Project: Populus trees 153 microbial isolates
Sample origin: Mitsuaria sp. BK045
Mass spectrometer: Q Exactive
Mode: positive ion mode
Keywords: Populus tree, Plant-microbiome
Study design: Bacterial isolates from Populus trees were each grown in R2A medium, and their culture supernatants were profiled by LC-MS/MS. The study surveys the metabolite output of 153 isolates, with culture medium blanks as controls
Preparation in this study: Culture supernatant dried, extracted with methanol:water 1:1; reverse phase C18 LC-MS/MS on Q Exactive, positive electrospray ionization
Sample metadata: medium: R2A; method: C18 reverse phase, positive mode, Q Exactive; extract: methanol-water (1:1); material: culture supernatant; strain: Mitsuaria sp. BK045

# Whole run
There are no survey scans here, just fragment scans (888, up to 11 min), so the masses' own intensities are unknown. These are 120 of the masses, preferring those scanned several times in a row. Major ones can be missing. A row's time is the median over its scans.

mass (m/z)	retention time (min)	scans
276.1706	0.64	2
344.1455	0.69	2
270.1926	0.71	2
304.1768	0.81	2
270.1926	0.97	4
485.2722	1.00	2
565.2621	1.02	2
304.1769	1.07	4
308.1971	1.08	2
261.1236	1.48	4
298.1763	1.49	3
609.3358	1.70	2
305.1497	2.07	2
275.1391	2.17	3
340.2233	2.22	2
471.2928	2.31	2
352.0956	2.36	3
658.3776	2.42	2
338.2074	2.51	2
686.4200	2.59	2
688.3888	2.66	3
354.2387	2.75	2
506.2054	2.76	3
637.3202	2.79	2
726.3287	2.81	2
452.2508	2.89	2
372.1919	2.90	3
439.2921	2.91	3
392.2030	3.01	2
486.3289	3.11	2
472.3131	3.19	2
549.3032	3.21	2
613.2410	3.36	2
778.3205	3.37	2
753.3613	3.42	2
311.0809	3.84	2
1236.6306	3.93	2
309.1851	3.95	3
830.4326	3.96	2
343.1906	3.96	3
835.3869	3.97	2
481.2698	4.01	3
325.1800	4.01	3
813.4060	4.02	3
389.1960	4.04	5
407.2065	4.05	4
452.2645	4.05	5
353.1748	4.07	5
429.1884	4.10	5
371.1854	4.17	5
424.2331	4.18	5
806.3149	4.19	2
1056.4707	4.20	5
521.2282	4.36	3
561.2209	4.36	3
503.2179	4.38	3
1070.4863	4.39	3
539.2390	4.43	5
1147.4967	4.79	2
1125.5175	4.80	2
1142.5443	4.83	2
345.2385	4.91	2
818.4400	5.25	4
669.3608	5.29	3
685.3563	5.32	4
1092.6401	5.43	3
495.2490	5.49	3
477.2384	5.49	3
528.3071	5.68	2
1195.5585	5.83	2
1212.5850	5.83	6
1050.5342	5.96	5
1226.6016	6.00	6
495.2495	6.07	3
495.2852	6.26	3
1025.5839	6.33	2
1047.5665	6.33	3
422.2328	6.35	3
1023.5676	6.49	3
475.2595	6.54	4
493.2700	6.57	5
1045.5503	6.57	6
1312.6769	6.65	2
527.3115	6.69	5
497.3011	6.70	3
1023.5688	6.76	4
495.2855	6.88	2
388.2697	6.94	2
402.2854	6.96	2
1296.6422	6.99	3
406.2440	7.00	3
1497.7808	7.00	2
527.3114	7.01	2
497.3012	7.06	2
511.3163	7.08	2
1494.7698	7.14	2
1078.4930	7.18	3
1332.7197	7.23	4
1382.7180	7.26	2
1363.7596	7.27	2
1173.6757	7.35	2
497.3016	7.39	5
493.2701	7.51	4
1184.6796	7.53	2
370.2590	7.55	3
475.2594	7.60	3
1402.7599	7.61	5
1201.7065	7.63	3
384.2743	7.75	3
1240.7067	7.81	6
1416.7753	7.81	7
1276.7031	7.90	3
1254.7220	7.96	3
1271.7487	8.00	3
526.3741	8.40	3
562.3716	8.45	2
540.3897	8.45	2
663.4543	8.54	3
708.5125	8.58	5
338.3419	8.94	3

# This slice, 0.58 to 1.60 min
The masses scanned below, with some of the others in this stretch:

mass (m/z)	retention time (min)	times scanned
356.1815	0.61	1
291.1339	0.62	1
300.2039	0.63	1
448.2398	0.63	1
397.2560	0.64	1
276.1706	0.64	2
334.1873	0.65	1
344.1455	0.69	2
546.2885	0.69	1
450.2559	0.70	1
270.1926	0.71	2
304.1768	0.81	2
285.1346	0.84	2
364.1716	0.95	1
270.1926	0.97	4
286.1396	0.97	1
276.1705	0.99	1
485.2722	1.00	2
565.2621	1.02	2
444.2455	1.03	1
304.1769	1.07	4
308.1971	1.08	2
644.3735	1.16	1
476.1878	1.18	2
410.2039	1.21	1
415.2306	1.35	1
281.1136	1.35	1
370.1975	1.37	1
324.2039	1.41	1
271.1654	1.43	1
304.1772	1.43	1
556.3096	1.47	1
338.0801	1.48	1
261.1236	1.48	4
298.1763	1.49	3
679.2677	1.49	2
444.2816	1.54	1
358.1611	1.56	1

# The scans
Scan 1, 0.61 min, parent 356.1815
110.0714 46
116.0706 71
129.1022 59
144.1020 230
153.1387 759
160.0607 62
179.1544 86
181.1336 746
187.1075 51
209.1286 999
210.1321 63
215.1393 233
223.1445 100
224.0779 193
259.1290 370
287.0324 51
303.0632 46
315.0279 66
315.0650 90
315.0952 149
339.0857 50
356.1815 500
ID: Ion C16H26N3O6+, likely [M+H]+ of C16H25N3O6; structure open. Confidence 0.94.
Assigned peaks: 356.1815 = precursor; 259.1290 = C11H19N2O5+ loss of C5H7NO; 223.1445 = C12H19N2O2+ loss of C4H7NO4; 215.1393 = C10H19N2O3+ loss of C6H7NO3; 209.1286 = C11H17N2O2+ loss of C5H9NO4; 187.1075 = C8H15N2O3+ loss of C8H11NO3; 181.1336 = C10H17N2O+ loss of C6H9NO5; 179.1544 = C11H19N2+ loss of C5H7NO6; 160.0607 = C6H10NO4+ loss of C10H16N2O2; 153.1387 = C9H17N2+; 144.1020 = C7H14NO2+; 129.1022 = C6H13N2O+; 116.0706 = C5H10NO2+; 110.0714 = C5H8N3+

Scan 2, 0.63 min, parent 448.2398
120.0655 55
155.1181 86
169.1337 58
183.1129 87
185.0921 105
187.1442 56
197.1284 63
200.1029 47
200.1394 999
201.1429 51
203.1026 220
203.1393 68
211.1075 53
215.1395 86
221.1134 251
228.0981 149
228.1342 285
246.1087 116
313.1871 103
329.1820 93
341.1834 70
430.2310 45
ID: Ion formula probably C18H34N5O8+. Confidence 0.81.
Assigned peaks: 430.2310 = C18H32N5O7+ loss of H2O; 329.1820 = C14H25N4O5+ loss of C4H9NO3; 246.1087 = C9H16N3O5+; 228.1342 = C10H18N3O3+; 228.0981 = C9H14N3O4+; 221.1134 = C8H17N2O5+; 215.1395 = C10H19N2O3+; 211.1075 = C10H15N2O3+; 203.1393 = C9H19N2O3+; 203.1026 = C8H15N2O4+; 200.1394 = C9H18N3O2+; 200.1029 = C8H14N3O3+; 197.1284 = C10H17N2O2+; 187.1442 = C9H19N2O2+; 185.0921 = C8H13N2O3+; 183.1129 = C9H15N2O2+; 169.1337 = C9H17N2O+; 155.1181 = C8H15N2O+; 120.0655 = C4H10NO3+
Possible structures for C18H33N5O8 [M+H]+ (probability): CC(C)CC(NC(=O)C(N)CC(N)=O)C(=O)NC(C(=O)NC(C(=O)O)C(C)O)C(C)O (in silico), p=3%; CC(C)C(NC(=O)C(N)CCC(N)=O)C(=O)NC(C(=O)NC(C(=O)O)C(C)O)C(C)O (in silico), p=3%; CC(C)C(N)C(=O)NC(CCC(N)=O)C(=O)NC(C(=O)NC(C(=O)O)C(C)O)C(C)O (in silico), p=3%; CCC(C)C(NC(=O)C(N)CC(N)=O)C(=O)NC(C(=O)NC(C(=O)O)C(C)O)C(C)O (in silico), p=3%; other, p=88%

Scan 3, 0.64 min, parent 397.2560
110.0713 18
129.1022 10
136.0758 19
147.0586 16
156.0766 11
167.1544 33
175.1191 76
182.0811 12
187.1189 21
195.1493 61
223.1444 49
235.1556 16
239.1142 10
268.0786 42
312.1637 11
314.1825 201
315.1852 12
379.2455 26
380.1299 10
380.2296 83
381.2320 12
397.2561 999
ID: Ion C18H33N6O4+, likely [M+H]+ of C18H32N6O4; structure open. Confidence 0.70.
Assigned peaks: 397.2561 = precursor; 380.2296 = C18H30N5O4+ loss of NH3; 379.2455 = C18H31N6O3+ loss of H2O; 314.1825 = C13H24N5O4+ loss of C5H9N; 239.1142 = C10H15N4O3+ loss of C8H18N2O; 235.1556 = C12H19N4O+ loss of C6H14N2O3; 223.1444 = C12H19N2O2+ loss of C6H14N4O2; 195.1493 = C11H19N2O+; 187.1189 = C7H15N4O2+; 182.0811 = C9H12NO3+; 175.1191 = C6H15N4O2+; 167.1544 = C10H19N2+; 156.0766 = C6H10N3O2+; 136.0758 = C8H10NO+; 129.1022 = C6H13N2O+; 110.0713 = C5H8N3+

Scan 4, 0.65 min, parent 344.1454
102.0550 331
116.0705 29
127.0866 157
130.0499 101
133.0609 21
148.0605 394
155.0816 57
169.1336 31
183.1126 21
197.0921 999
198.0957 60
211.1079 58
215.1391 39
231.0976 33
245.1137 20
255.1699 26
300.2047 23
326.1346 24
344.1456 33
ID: Ion C14H22N3O7+, likely [M+H]+ of C14H21N3O7; structure open. Confidence 0.95.
Assigned peaks: 344.1456 = precursor; 211.1079 = C10H15N2O3+ loss of C4H7NO4; 197.0921 = C9H13N2O3+ loss of C5H9NO4; 155.0816 = C7H11N2O2+ loss of C7H11NO5; 148.0605 = C5H10NO4+ loss of C9H12N2O3; 130.0499 = C5H8NO3+; 127.0866 = C6H11N2O+; 102.0550 = C4H8NO2+

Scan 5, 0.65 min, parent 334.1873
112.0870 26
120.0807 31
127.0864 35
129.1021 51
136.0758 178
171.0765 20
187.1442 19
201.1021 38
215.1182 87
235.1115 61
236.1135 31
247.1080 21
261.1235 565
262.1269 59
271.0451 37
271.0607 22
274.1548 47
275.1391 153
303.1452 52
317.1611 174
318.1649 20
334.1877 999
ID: Ion C16H24N5O3+; neutral C16H23N5O3, RDBE 8; structure open.
Assigned peaks: 334.1877 = precursor; 317.1611 = C16H21N4O3+ loss of NH3; 303.1452 = C15H19N4O3+ loss of CH5N; 275.1391 = C15H19N2O3+ loss of CH5N3; 274.1548 = C15H20N3O2+ loss of CH4N2O; 261.1235 = C14H17N2O3+ loss of C2H7N3; 236.1135 = C10H14N5O2+ loss of C6H10O; 235.1115 = C15H13N3+•; 215.1182 = C13H15N2O+ loss of C3H9N3O2; 201.1021 = C12H13N2O+ loss of C4H11N3O2; 136.0758 = C8H10NO+ loss of C8H14N4O2; 129.1021 = C6H13N2O+; 127.0864 = C6H11N2O+; 120.0807 = C8H10N+; 112.0870 = C5H10N3+

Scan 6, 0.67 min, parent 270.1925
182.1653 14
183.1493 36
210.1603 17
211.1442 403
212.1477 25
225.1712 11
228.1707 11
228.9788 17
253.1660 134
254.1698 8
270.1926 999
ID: Ion C12H24N5O2+, likely [M+H]+ of C12H23N5O2; structure open. Confidence 0.99.
Assigned peaks: 270.1926 = precursor; 253.1660 = C12H21N4O2+ loss of NH3; 211.1442 = C11H19N2O2+ loss of CH5N3; 210.1603 = C11H20N3O+ loss of CH4N2O; 183.1493 = C10H19N2O+ loss of C2H5N3O
Possible structures for C12H23N5O2 [M+H]+ (probability): cyclo(L-Leu-Arg), CC(C)CC1NC(=O)C(CCCNC(=N)N)NC1=O, p=42%; CCC(C)C1NC(=O)C(CCCNC(=N)N)NC1=O (in silico), p=4%; other, p=54%

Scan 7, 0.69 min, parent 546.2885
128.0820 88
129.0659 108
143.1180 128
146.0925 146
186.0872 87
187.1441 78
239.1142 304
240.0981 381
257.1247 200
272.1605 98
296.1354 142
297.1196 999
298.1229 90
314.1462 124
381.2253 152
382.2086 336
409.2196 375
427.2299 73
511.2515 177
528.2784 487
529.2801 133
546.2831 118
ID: Ion C22H40N7O9+, likely [M+H]+ of C22H39N7O9; structure open. Confidence 0.99. Likely class: Polypeptides.
Assigned peaks: 546.2831 = precursor; 528.2784 = C22H38N7O8+ loss of H2O; 511.2515 = C22H35N6O8+ loss of H2O + NH3; 427.2299 = C18H31N6O6+ loss of C4H9NO3; 381.2253 = C17H29N6O4+ loss of C5H11NO5; 314.1462 = C12H20N5O5+; 297.1196 = C12H17N4O5+; 272.1605 = C12H22N3O4+; 257.1247 = C10H17N4O4+; 240.0981 = C10H14N3O4+; 239.1142 = C10H15N4O3+; 187.1441 = C9H19N2O2+; 186.0872 = C7H12N3O3+; 146.0925 = C5H12N3O2+; 143.1180 = C7H15N2O+; 129.0659 = C5H9N2O2+; 128.0820 = C5H10N3O+

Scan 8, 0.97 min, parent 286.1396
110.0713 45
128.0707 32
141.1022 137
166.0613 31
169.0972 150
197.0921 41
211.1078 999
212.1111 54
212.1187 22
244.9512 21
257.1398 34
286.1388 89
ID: Ion C12H20N3O5+, likely [M+H]+ of C12H19N3O5; structure open. Confidence 0.76.
Assigned peaks: 286.1388 = precursor; 211.1078 = C10H15N2O3+ loss of C2H5NO2; 197.0921 = C9H13N2O3+ loss of C3H7NO2; 169.0972 = C8H13N2O2+ loss of C4H7NO3; 141.1022 = C7H13N2O+ loss of C5H7NO4; 110.0713 = C5H8N3+ loss of C7H12O5

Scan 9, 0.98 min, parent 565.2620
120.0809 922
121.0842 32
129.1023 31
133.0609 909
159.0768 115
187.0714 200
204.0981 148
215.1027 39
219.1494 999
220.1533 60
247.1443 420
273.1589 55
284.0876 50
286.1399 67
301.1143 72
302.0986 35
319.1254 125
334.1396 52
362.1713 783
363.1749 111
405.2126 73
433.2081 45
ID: Ion C25H37N6O9+, likely [M+H]+ of C25H36N6O9; structure open. Confidence 1.00. Likely class: Carboxylic acids and derivatives.
Assigned peaks: 433.2081 = C21H29N4O6+ loss of C4H8N2O3; 362.1713 = C18H24N3O5+; 334.1396 = C16H20N3O5+; 319.1254 = C11H19N4O7+; 301.1143 = C11H17N4O6+; 286.1399 = C12H20N3O5+; 284.0876 = C11H14N3O6+; 247.1443 = C14H19N2O2+; 219.1494 = C13H19N2O+; 204.0981 = C7H14N3O4+; 187.0714 = C7H11N2O4+; 159.0768 = C6H11N2O3+; 133.0609 = C4H9N2O3+; 120.0809 = C8H10N+

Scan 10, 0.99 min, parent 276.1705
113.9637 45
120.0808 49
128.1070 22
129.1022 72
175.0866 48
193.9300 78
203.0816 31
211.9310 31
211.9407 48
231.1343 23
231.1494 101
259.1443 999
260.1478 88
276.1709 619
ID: Ion formula C15H22N3O2+; adduct and structure open. Confidence 0.99.
Assigned peaks: 276.1709 = precursor; 259.1443 = C15H19N2O2+ loss of NH3; 231.1494 = C14H19N2O+ loss of CH3NO; 175.0866 = C10H11N2O+ loss of C5H11NO; 129.1022 = C6H13N2O+ loss of C9H9NO; 120.0808 = C8H10N+ loss of C7H12N2O2

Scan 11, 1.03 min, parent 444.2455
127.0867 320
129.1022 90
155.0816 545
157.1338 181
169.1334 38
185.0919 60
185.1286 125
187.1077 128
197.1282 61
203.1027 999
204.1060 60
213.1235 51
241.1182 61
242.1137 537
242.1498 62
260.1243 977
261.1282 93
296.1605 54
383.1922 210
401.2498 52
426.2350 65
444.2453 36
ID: Ion C19H34N5O7+, likely [M+H]+ of C19H33N5O7; structure open. Confidence 0.96. Likely class: Polypeptides.
Assigned peaks: 444.2453 = precursor; 426.2350 = C19H32N5O6+ loss of H2O; 383.1922 = C17H27N4O6+ loss of C2H7NO; 296.1605 = C14H22N3O4+ loss of C5H12N2O3; 260.1243 = C10H18N3O5+ loss of C9H16N2O2; 242.1498 = C11H20N3O3+; 242.1137 = C10H16N3O4+; 241.1182 = C11H17N2O4+; 213.1235 = C10H17N2O3+; 203.1027 = C8H15N2O4+; 197.1282 = C10H17N2O2+; 187.1077 = C8H15N2O3+; 185.1286 = C9H17N2O2+; 185.0919 = C8H13N2O3+; 157.1338 = C8H17N2O+; 155.0816 = C7H11N2O2+; 129.1022 = C6H13N2O+; 127.0867 = C6H11N2O+

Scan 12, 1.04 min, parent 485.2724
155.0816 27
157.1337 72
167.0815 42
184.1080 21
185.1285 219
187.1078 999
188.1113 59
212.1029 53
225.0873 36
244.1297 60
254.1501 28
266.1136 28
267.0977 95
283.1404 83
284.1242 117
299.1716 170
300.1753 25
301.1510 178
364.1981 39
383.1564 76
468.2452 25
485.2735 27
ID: Ion C21H37N6O7+, likely [M+H]+ of C21H36N6O7; structure open. Confidence 0.88.
Assigned peaks: 485.2735 = precursor; 383.1564 = C16H23N4O7+ loss of C5H14N2; 301.1510 = C12H21N4O5+ loss of C9H16N2O2; 299.1716 = C13H23N4O4+ loss of C8H14N2O3; 284.1242 = C12H18N3O5+; 283.1404 = C12H19N4O4+; 267.0977 = C12H15N2O5+; 244.1297 = C10H18N3O4+; 212.1029 = C9H14N3O3+; 187.1078 = C8H15N2O3+; 185.1285 = C9H17N2O2+; 167.0815 = C8H11N2O2+; 157.1337 = C8H17N2O+

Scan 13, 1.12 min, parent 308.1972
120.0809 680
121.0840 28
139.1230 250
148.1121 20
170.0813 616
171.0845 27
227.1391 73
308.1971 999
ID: Ion formula C16H26N3O3+; adduct and structure open. Confidence 0.92.
Assigned peaks: 308.1971 = precursor; 227.1391 = C11H19N2O3+ loss of C5H7N; 170.0813 = C8H12NO3+ loss of C8H14N2; 139.1230 = C8H15N2+ loss of C8H11NO3; 120.0809 = C8H10N+ loss of C8H16N2O3

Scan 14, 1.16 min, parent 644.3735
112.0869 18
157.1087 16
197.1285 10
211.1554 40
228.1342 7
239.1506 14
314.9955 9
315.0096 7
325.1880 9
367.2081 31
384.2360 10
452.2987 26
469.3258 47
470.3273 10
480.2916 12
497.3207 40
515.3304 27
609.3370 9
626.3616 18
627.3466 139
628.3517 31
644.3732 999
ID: Neutral losses: NH3 to 627.3466, H2O to 626.3616, C5H7NO3 to 515.3304. By mass alone: 157.1087 C6H13N4O+, 112.0869 C5H10N3+.

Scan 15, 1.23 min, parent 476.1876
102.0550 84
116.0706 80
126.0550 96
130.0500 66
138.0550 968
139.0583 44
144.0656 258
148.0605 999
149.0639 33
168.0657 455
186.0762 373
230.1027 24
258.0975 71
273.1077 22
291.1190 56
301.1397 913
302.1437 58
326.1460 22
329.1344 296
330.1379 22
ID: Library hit: (anNAM)-Ae; C19H29N3O11; [M+H]+; CC(=O)NC1C2OCC(O2)C(O)C1OC(C)C(=O)NC(C)C(=O)NC(CCC(=O)O)C(=O)O.
Assigned peaks: 329.1344 = C14H21N2O7+ (piece *C(=O)C(C)NC(=O)C(C)OC1C(O)C2COC(O2)C1NC(C)=O); 301.1397 = C13H21N2O6+ (piece *C(C)NC(=O)C(C)OC1C(O)C2COC(O2)C1NC(C)=O); 258.0975 = C11H16NO6+ (piece *C(=O)C(C)OC1C(O)C2COC(O2)C1NC(C)=O); 230.1027 = C10H16NO5+ (piece *C(C)OC1C(O)C2COC(O2)C1NC(C)=O); 186.0762 = C8H12NO4+ (piece *C1C(O)C2COC(O2)C1NC(C)=O); 168.0657 = C8H10NO3+; 148.0605 = C5H10NO4+ (piece *NC(CCC(=O)O)C(=O)O); 144.0656 = C6H10NO3+; 138.0550 = C7H8NO2+; 130.0500 = C5H8NO3+; 126.0550 = C6H8NO2+; 116.0706 = C5H10NO2+; 102.0550 = C4H8NO2+

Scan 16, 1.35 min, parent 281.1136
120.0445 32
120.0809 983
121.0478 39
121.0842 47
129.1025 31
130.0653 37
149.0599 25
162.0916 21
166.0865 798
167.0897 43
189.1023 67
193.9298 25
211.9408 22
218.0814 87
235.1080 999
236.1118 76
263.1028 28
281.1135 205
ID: [M+H]+ of C13H16N2O5. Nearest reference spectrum Asp-Phe, NC(CC(=O)O)C(=O)NC(Cc1ccccc1)C(=O)O; the fit is partial, so an isomer is as likely.
Assigned peaks: 281.1135 = precursor; 235.1080 = C12H15N2O3+ loss of CH2O2; 166.0865 = C9H12NO2+ loss of C4H5NO3; 149.0599 = C9H9O2+ loss of C4H8N2O3; 130.0653 = C9H8N+ loss of C4H9NO5; 120.0809 = C8H10N+ loss of C5H7NO5

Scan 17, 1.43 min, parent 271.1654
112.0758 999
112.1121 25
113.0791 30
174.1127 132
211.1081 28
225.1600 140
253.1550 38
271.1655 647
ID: Ion C13H23N2O4+, likely [M+H]+ of C13H22N2O4; structure open. Confidence 0.98. Likely class: Carboxylic acids and derivatives.
Assigned peaks: 271.1655 = precursor; 225.1600 = C12H21N2O2+ loss of CH2O2; 174.1127 = C8H16NO3+ loss of C5H7NO; 112.0758 = C6H10NO+ loss of C7H13NO3

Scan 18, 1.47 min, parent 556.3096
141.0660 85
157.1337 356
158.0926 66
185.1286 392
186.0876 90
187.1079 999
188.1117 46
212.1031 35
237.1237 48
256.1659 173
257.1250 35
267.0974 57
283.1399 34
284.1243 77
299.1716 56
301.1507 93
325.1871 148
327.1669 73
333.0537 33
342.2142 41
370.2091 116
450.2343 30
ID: By mass alone: 158.0926 C6H12N3O2+, 157.1337 C8H17N2O+, 141.0660 C6H9N2O2+.

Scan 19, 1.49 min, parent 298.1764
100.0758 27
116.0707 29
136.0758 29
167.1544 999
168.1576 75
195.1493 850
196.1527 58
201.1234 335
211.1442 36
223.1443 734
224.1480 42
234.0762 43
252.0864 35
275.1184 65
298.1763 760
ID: Ion formula probably C14H24N3O4+. Confidence 0.52.
Assigned peaks: 298.1763 = precursor; 223.1443 = C12H19N2O2+ loss of C2H5NO2; 201.1234 = C9H17N2O3+ loss of C5H7NO; 195.1493 = C11H19N2O+ loss of C3H5NO3; 167.1544 = C10H19N2+ loss of C4H5NO4

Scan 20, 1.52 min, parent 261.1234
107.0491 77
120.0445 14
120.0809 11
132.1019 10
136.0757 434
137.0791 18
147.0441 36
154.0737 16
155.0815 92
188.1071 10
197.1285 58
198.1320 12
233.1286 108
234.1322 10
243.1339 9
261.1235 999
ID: Level 3: C14H16N2O3 | [M+H]+ | cyclo(tyrosyl-prolyl) or isomer | Oc1ccc(CC2N=C(O)C3CCCN3C2=O)cc1.
Assigned peaks: 261.1235 = precursor; 233.1286 = C13H17N2O2+ loss of CO; 188.1071 = C12H14NO+ loss of C2H3NO2; 155.0815 = C7H11N2O2+ loss of C7H6O; 147.0441 = C9H7O2+ loss of C5H10N2O; 136.0757 = C8H10NO+ loss of C6H7NO2; 107.0491 = C7H7O+ loss of C7H10N2O2

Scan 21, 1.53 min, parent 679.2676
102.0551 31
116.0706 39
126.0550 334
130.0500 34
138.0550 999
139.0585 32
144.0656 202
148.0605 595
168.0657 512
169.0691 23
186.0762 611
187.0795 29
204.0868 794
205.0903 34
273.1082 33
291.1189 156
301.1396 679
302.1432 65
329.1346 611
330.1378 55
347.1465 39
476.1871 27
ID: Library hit: (NAG)(anNAM)-Ae; C27H42N4O16; [M+H]+; C1(OC(C)C(=O)NC(C)C(=O)NC(CCC(=O)O)C(=O)O)C(NC(C)=O)C2OCC(O2)C1OC1OC(CO)C(O)C(O)C1NC(C)=O.
Assigned peaks: 329.1346 = C14H21N2O7+; 301.1396 = C13H21N2O6+; 291.1189 = C11H19N2O7+ (piece *OC(C)C(=O)NC(C)C(=O)NC(CCC(=O)O)C(=O)O); 204.0868 = C8H14NO5+ HexNAc oxonium; 186.0762 = C8H12NO4+; 168.0657 = C8H10NO3+; 148.0605 = C5H10NO4+ (piece *NC(CCC(=O)O)C(=O)O); 144.0656 = C6H10NO3+; 138.0550 = C7H8NO2+; 126.0550 = C6H8NO2+; 116.0706 = C5H10NO2+

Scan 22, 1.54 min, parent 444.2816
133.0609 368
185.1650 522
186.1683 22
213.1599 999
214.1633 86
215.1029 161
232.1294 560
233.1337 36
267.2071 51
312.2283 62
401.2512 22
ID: Ion C20H38N5O6+, likely [M+H]+ of C20H37N5O6; structure open. Confidence 0.98.
Assigned peaks: 312.2283 = C16H30N3O3+ loss of C4H8N2O3; 267.2071 = C15H27N2O2+ loss of C5H11N3O4; 232.1294 = C9H18N3O4+; 215.1029 = C9H15N2O4+; 213.1599 = C11H21N2O2+; 185.1650 = C10H21N2O+; 133.0609 = C4H9N2O3+
Possible structures for C20H37N5O6 [M+H]+ (probability): CC(C)CC(NC(=O)C(N)C(C)C)C(=O)NC(C(=O)NC(CC(N)=O)C(=O)O)C(C)C, p=24%; CCC(C)C(NC(=O)C(N)C(C)C)C(=O)NC(C(=O)NC(CC(N)=O)C(=O)O)C(C)C (in silico), p=12%; other, p=64%

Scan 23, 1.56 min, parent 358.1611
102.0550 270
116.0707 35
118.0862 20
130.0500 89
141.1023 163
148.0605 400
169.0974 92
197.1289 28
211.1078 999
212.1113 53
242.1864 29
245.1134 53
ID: Ion formula probably C15H24N3O7+. Confidence 0.53.
Assigned peaks: 245.1134 = C10H17N2O5+ loss of C5H7NO2; 211.1078 = C10H15N2O3+ loss of C5H9NO4; 169.0974 = C8H13N2O2+ loss of C7H11NO5; 148.0605 = C5H10NO4+; 141.1023 = C7H13N2O+; 130.0500 = C5H8NO3+; 102.0550 = C4H8NO2+

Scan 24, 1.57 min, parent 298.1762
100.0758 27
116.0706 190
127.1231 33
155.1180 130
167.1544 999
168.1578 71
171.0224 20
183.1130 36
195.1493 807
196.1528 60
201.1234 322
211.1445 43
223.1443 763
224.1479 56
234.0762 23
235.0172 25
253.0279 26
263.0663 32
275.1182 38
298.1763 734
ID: Ion formula probably C14H24N3O4+. Confidence 0.52.
Assigned peaks: 298.1763 = precursor; 223.1443 = C12H19N2O2+ loss of C2H5NO2; 211.1445 = C11H19N2O2+ loss of C3H5NO2; 201.1234 = C9H17N2O3+ loss of C5H7NO; 195.1493 = C11H19N2O+ loss of C3H5NO3; 167.1544 = C10H19N2+ loss of C4H5NO4; 155.1180 = C8H15N2O+ loss of C6H9NO3; 116.0706 = C5H10NO2+ loss of C9H14N2O2

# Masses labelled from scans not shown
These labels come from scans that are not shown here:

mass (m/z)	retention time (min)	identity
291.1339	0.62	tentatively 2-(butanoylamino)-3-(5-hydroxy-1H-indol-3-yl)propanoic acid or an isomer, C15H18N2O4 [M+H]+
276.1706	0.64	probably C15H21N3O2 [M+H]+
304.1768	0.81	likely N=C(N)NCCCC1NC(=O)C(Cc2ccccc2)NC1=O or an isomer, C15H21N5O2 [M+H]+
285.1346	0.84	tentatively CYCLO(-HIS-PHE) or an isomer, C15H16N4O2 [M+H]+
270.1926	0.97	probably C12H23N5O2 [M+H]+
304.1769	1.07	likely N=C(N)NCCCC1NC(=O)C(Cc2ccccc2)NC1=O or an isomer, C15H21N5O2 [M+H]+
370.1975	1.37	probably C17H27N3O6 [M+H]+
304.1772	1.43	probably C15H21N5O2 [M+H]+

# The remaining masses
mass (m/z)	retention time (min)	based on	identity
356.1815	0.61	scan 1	probably C16H25N3O6 [M+H]+
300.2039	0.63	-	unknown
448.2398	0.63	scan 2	tentatively C18H34N5O8+
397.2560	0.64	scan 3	probably C18H32N6O4 [M+H]+
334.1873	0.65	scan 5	C16H24N5O3+
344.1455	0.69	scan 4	probably C14H21N3O7 [M+H]+
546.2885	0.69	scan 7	probably C22H39N7O9 [M+H]+
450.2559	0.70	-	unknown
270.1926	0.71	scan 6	probably C12H23N5O2 [M+H]+
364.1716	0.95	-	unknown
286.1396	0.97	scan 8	probably C12H19N3O5 [M+H]+
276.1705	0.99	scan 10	C15H22N3O2+
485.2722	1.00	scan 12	probably C21H36N6O7 [M+H]+
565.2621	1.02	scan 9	probably C25H36N6O9 [M+H]+
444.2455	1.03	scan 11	probably C19H33N5O7 [M+H]+
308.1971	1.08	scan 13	C16H26N3O3+
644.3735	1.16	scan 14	unknown
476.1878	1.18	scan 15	putatively (anNAM)-Ae, C19H29N3O11 [M+H]+
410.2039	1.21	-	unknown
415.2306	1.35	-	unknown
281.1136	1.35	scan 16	tentatively Asp-Phe or an isomer, C13H16N2O5 [M+H]+
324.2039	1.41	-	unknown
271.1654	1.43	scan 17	probably C13H22N2O4 [M+H]+
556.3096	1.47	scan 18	unknown
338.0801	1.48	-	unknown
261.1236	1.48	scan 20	tentatively cyclo(tyrosyl-prolyl) or an isomer, C14H16N2O3 [M+H]+
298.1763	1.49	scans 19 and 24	tentatively C14H24N3O4+
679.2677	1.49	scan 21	putatively (NAG)(anNAM)-Ae, C27H42N4O16 [M+H]+
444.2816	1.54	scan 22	probably C20H37N5O6 [M+H]+
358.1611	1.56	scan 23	tentatively C15H24N3O7+